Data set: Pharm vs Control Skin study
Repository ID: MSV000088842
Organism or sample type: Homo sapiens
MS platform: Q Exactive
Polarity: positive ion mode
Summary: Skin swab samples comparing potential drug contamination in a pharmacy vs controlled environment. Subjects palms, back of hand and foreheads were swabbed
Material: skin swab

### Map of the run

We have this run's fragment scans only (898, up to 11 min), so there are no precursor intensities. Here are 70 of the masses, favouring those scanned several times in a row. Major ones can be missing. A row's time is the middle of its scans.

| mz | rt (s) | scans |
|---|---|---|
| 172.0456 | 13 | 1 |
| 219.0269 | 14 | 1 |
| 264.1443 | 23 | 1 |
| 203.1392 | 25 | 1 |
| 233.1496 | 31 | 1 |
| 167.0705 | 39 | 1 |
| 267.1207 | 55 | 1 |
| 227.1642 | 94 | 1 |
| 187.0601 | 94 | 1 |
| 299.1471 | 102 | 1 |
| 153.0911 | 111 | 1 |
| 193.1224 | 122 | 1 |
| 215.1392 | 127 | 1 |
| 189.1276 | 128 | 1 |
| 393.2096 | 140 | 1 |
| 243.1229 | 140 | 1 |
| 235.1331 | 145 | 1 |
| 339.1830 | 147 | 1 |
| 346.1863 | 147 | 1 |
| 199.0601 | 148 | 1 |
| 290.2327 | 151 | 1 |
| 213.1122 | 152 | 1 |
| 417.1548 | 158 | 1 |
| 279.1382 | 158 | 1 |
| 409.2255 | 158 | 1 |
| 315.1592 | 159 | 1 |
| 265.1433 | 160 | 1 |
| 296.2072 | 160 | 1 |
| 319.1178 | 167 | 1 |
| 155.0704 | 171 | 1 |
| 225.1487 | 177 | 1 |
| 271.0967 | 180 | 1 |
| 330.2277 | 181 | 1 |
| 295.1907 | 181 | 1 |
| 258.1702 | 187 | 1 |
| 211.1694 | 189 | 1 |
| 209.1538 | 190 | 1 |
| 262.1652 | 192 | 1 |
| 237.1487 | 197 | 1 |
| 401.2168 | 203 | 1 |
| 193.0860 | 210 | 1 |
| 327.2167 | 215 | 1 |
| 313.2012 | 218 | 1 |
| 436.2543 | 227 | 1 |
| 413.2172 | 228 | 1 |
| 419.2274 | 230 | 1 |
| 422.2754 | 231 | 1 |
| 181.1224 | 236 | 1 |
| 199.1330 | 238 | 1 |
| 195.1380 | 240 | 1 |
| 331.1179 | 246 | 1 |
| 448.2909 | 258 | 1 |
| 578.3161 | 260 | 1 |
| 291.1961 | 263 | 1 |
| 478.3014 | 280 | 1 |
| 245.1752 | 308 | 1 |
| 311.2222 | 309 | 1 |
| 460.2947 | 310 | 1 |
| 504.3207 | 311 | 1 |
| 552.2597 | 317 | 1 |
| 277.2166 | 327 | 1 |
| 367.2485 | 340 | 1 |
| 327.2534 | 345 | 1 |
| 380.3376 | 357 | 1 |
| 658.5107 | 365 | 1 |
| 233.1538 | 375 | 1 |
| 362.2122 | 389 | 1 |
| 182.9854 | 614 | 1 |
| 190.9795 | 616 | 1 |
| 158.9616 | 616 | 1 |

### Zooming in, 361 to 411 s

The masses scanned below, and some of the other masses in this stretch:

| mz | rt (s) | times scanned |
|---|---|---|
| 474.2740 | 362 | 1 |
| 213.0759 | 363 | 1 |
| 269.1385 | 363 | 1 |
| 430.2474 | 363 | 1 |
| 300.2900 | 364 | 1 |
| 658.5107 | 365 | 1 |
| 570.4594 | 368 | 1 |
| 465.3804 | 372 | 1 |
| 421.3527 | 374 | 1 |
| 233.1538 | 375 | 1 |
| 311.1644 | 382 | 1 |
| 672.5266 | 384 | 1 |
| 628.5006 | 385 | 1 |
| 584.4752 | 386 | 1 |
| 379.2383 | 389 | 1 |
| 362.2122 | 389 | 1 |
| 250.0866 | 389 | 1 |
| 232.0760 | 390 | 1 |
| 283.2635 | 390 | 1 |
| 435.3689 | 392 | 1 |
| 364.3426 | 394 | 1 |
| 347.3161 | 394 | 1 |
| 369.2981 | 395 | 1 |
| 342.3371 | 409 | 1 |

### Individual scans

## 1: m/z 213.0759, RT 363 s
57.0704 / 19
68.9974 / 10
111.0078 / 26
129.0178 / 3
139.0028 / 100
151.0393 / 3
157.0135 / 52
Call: C10H13O5+; most likely C10H12O5 as [M+H]+. No structure assigned. Estimated probability 0.78.
Assigned peaks:
57.0704 C4H9+
68.9974 C3HO2+
111.0078 C5H3O3+
157.0135 C6H5O5+
Candidates for C10H12O5 [M+H]+, with the chance of each:
0.08 butyl 2-(2,5-dioxofuran-3-yl)acetate, CCCCOC(=O)CC1=CC(=O)OC1=O
0.04 5-butoxycarbonylfuran-2-carboxylic acid, CCCCOC(=O)c1ccc(C(=O)O)o1
0.04 CC(C)COC(=O)C=C1C=C(O)C(=O)O1
0.84 none of these

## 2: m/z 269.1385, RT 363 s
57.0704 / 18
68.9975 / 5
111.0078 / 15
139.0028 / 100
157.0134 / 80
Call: C14H21O5+; most likely C14H20O5 as [M+H]+. No structure assigned. Estimated probability 0.94. Class: Furans.
Assigned peaks:
57.0704 C4H9+
68.9975 C3HO2+
111.0078 C5H3O3+
157.0134 C6H5O5+

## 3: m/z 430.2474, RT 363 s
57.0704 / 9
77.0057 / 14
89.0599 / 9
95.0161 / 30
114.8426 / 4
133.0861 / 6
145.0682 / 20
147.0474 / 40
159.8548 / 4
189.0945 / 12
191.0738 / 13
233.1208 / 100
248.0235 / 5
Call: Candidate ion formulas, none certain: C18H40NO8S+, score 0.14. By mass alone: 133.0861 C6H13O3+, 89.0599 C4H9O2+, 57.0704 C4H9+.

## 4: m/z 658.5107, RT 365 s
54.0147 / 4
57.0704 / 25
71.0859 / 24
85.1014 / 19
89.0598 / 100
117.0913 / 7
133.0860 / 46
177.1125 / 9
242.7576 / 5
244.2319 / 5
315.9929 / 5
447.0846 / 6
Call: [M+NH4]+ of C33H68O11; a weak lead is C13-Alcohol-10-ethoxylate, CCCCCCCCCCCCCOCCOCCOCCOCCOCCOCCOCCOCCOCCOCCO or something close to it. Estimated probability 0.52.
Assigned peaks:
57.0704 C4H9+
71.0859 C5H11+
85.1014 C6H13+
89.0598 C4H9O2+
117.0913 C6H13O2+
133.0860 C6H13O3+
177.1125 C8H17O4+
Candidates for C33H68O11 [M+NH4]+, with the chance of each:
0.38 C13-Alcohol-10-ethoxylate, CCCCCCCCCCCCCOCCOCCOCCOCCOCCOCCOCCOCCOCCOCCO
0.04 CC(C)CCCCCCCCCCOCCOCCOCCOCCOCCOCCOCCOCCOCCOCCO
0.58 none of these

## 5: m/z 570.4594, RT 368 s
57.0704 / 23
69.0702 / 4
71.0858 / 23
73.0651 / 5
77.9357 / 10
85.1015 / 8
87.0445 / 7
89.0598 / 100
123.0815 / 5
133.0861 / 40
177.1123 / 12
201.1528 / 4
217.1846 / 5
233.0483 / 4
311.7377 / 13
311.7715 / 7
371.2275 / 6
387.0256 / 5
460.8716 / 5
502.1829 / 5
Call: [M+NH4]+ of C29H60O9; a weak lead is CCCCCCCCCCCCCOCCOCCOCCOCCOCCOCCOCCOCCO or something close to it. Estimated probability 0.53. Class: Organooxygen compounds.
Assigned peaks:
57.0704 C4H9+
69.0702 C5H9+
71.0858 C5H11+
73.0651 C4H9O+
85.1015 C6H13+
87.0445 C4H7O2+
89.0598 C4H9O2+
123.0815 C8H11O+
133.0861 C6H13O3+
177.1123 C8H17O4+
371.2275 C16H35O9+

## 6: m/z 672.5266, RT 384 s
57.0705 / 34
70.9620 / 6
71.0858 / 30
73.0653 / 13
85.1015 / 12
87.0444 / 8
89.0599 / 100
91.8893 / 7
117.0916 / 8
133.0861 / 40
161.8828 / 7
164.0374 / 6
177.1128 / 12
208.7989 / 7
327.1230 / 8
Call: [M+NH4]+ of C34H70O11; a weak lead is CCCCCCCCCCCCCCOCCOCCOCCOCCOCCOCCOCCOCCOCCOCCO or something close to it. Estimated probability 0.59. Class: Organooxygen compounds.
Assigned peaks:
57.0705 C4H9+
71.0858 C5H11+
73.0653 C4H9O+
85.1015 C6H13+
87.0444 C4H7O2+
89.0599 C4H9O2+
117.0916 C6H13O2+
133.0861 C6H13O3+
177.1128 C8H17O4+

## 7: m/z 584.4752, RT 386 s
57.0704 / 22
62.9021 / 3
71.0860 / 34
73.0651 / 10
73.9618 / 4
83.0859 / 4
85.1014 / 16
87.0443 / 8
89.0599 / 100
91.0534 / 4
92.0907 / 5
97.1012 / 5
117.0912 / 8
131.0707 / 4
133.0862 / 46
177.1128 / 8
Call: [M+NH4]+ of C30H62O9; a weak lead is CCCCCCCCCCCCCCOCCOCCOCCOCCOCCOCCOCCOCCO or something close to it. Estimated probability 0.61.
Assigned peaks:
57.0704 C4H9+
71.0860 C5H11+
73.0651 C4H9O+
83.0859 C6H11+
85.1014 C6H13+
87.0443 C4H7O2+
89.0599 C4H9O2+
97.1012 C7H13+
117.0912 C6H13O2+
131.0707 C6H11O3+
133.0862 C6H13O3+
177.1128 C8H17O4+

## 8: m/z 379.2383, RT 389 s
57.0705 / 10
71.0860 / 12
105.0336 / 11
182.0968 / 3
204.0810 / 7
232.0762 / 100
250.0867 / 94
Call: Octocrylene, CCCCC(CC)COC(=O)C(C#N)=C(c1ccccc1)c1ccccc1; C24H27NO2, [M+NH4]+. No standard was run. Estimated probability 0.96. Class: Benzene and substituted derivatives.
Assigned peaks:
57.0705 C4H9+ (piece *CCCC)
71.0860 C5H11+
105.0336 C7H5O+
204.0810 C15H10N+ (piece *C(C#N)=C(c1ccccc1)c1ccccc1)
250.0867 C16H12NO2+ (piece *OC(=O)C(C#N)=C(c1ccccc1)c1ccccc1)
Candidates for C24H27NO2 [M+NH4]+, with the chance of each:
0.96 Octocrylene, CCCCC(CC)COC(=O)C(C#N)=C(c1ccccc1)c1ccccc1
0.04 none of these

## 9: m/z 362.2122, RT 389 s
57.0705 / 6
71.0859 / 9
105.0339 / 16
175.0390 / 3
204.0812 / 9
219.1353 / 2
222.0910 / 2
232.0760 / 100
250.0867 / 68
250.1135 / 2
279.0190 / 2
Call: Comes out with scan 8, and the two masses fit one molecule, C24H27NO2, as [M+NH4]+ there and [M+H]+ here. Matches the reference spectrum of Octocrylene. Formula C24H27NO2, ion [M+H]+, structure CCCCC(CC)COC(=O)C(C#N)=C(c1ccccc1)c1ccccc1. Stereochemistry is not determined. Belongs to Benzene and substituted derivatives.
Assigned peaks:
57.0705 C4H9+ (piece *CCCC)
71.0859 C5H11+
105.0339 C7H5O+
204.0812 C15H10N+ (piece *C(C#N)=C(c1ccccc1)c1ccccc1)
222.0910 C15H12NO+
232.0760 C16H10NO+ (piece *C(=O)C(C#N)=C(c1ccccc1)c1ccccc1)
250.0867 C16H12NO2+ (piece *OC(=O)C(C#N)=C(c1ccccc1)c1ccccc1)

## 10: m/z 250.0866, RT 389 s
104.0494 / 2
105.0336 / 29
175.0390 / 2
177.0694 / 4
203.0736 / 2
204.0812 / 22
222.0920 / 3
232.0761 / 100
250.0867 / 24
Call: Ion formula C16H12NO2+; adduct and structure open. Estimated probability 1.00.
Assigned peaks:
105.0336 C7H5O+
204.0812 C15H10N+
232.0761 C16H10NO+
250.0867 C16H12NO2+ (precursor)

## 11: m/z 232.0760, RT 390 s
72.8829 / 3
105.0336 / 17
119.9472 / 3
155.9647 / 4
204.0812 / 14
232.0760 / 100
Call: C16H10NO+; most likely C16H9NO as [M+H]+. No structure assigned. Estimated probability 0.81.
Assigned peaks:
105.0336 C7H5O+
204.0812 C15H10N+
232.0760 C16H10NO+ (precursor)

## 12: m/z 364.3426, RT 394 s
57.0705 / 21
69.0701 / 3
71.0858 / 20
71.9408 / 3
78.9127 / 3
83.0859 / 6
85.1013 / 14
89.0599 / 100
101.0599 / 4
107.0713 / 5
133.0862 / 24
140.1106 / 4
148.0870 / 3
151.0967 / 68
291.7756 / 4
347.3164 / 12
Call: [M+NH4]+ of C20H42O4; a weak lead is 2-[2-(2-tetradecoxyethoxy)ethoxy]ethanol, CCCCCCCCCCCCCCOCCOCCOCCO or something close to it. Estimated probability 0.53. Class: Organooxygen compounds.
Assigned peaks:
57.0705 C4H9+
71.0858 C5H11+
83.0859 C6H11+
85.1013 C6H13+
107.0713 C4H11O3+
151.0967 C6H15O4+
347.3164 C20H43O4+
Candidates for C20H42O4 [M+NH4]+, with the chance of each:
0.36 2-[2-(2-tetradecoxyethoxy)ethoxy]ethanol, CCCCCCCCCCCCCCOCCOCCOCCO
0.64 none of these

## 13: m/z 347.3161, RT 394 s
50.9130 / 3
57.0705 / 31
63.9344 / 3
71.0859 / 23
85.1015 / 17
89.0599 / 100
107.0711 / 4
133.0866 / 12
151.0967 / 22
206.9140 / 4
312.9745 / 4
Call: Appears at about the same time as scan 12, and together they fit one molecule, C20H42O4, as [M+NH4]+ there and [M+H]+ here. [M+H]+ of C20H42O4; a weak lead is 2-[2-(2-tetradecoxyethoxy)ethoxy]ethanol, CCCCCCCCCCCCCCOCCOCCOCCO or something close to it. Estimated probability 0.53.
Assigned peaks:
57.0705 C4H9+
71.0859 C5H11+
85.1015 C6H13+
107.0711 C4H11O3+
151.0967 C6H15O4+
Candidates for C20H42O4 [M+H]+, with the chance of each:
0.41 2-[2-(2-tetradecoxyethoxy)ethoxy]ethanol, CCCCCCCCCCCCCCOCCOCCOCCO
0.59 none of these

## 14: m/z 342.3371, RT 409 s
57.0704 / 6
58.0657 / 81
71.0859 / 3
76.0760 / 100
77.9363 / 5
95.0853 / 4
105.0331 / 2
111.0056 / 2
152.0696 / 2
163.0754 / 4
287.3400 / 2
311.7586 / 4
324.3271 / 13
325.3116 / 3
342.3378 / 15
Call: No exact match. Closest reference: Lauric isopropanolamide, CCCCCCCCCCCC(=O)NCC(C)O ([M+H]+ 258.2428), shifted by +84.0939 (+C6H12). Formula C21H43NO2, [M+H]+. Reads as C6H12 more (longer chain).
Assigned peaks:
57.0704 C4H9+
58.0657 C3H8N+
71.0859 C5H11+
76.0760 C3H10NO+
95.0853 C7H11+
324.3271 C21H42NO+
342.3378 C21H44NO2+ (precursor)

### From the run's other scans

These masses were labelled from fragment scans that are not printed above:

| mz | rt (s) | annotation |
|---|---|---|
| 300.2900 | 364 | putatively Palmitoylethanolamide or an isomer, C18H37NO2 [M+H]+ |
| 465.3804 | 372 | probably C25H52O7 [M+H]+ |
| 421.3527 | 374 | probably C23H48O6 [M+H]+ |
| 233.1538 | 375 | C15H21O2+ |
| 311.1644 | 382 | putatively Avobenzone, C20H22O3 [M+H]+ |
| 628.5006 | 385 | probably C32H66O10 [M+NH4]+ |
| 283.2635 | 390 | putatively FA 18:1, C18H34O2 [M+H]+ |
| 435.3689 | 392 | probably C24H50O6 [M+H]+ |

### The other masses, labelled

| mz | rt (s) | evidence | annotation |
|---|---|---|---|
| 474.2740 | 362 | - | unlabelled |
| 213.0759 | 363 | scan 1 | probably C10H12O5 [M+H]+ |
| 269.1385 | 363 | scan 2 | probably C14H20O5 [M+H]+ |
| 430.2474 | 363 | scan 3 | unlabelled |
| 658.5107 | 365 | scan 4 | tentatively C13-Alcohol-10-ethoxylate or an isomer, C33H68O11 [M+NH4]+, usually a lab contaminant |
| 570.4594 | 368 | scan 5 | tentatively CCCCCCCCCCCCCOCCOCCOCCOCCOCCOCCOCCOCCO or an isomer, C29H60O9 [M+NH4]+, usually a lab contaminant |
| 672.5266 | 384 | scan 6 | tentatively CCCCCCCCCCCCCCOCCOCCOCCOCCOCCOCCOCCOCCOCCOCCO or an isomer, C34H70O11 [M+NH4]+, usually a lab contaminant |
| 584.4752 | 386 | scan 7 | tentatively CCCCCCCCCCCCCCOCCOCCOCCOCCOCCOCCOCCOCCO or an isomer, C30H62O9 [M+NH4]+, usually a lab contaminant |
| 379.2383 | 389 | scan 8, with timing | probably [M+NH4]+ of the molecule that gives 362.2122 (putatively Octocrylene), usually a lab contaminant |
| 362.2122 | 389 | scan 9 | putatively Octocrylene, C24H27NO2 [M+H]+, usually a lab contaminant |
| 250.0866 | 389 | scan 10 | C16H12NO2+ |
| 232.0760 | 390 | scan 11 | probably C16H9NO [M+H]+ |
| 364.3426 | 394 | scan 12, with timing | probably [M+NH4]+ of the molecule that gives 347.3161 (tentatively 2-[2-(2-tetradecoxyethoxy)ethoxy]ethanol or an isomer), usually a lab contaminant |
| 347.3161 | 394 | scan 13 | tentatively 2-[2-(2-tetradecoxyethoxy)ethoxy]ethanol or an isomer, C20H42O4 [M+H]+, usually a lab contaminant |
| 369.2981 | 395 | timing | probably [M+Na]+ of the molecule that gives 347.3161 (tentatively 2-[2-(2-tetradecoxyethoxy)ethoxy]ethanol or an isomer), usually a lab contaminant |
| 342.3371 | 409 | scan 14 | probably C21H43NO2 [M+H]+ |

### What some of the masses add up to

- At 389 s, 2 masses probably come from one molecule, putatively Octocrylene (C24H27NO2), usually a lab contaminant: 362.2122 [M+H]+ and 379.2383 [M+NH4]+.
- At 394 s, 3 masses probably come from one molecule, tentatively 2-[2-(2-tetradecoxyethoxy)ethoxy]ethanol or an isomer (C20H42O4), usually a lab contaminant: 347.3161 [M+H]+, 369.2981 [M+Na]+ and 364.3426 [M+NH4]+.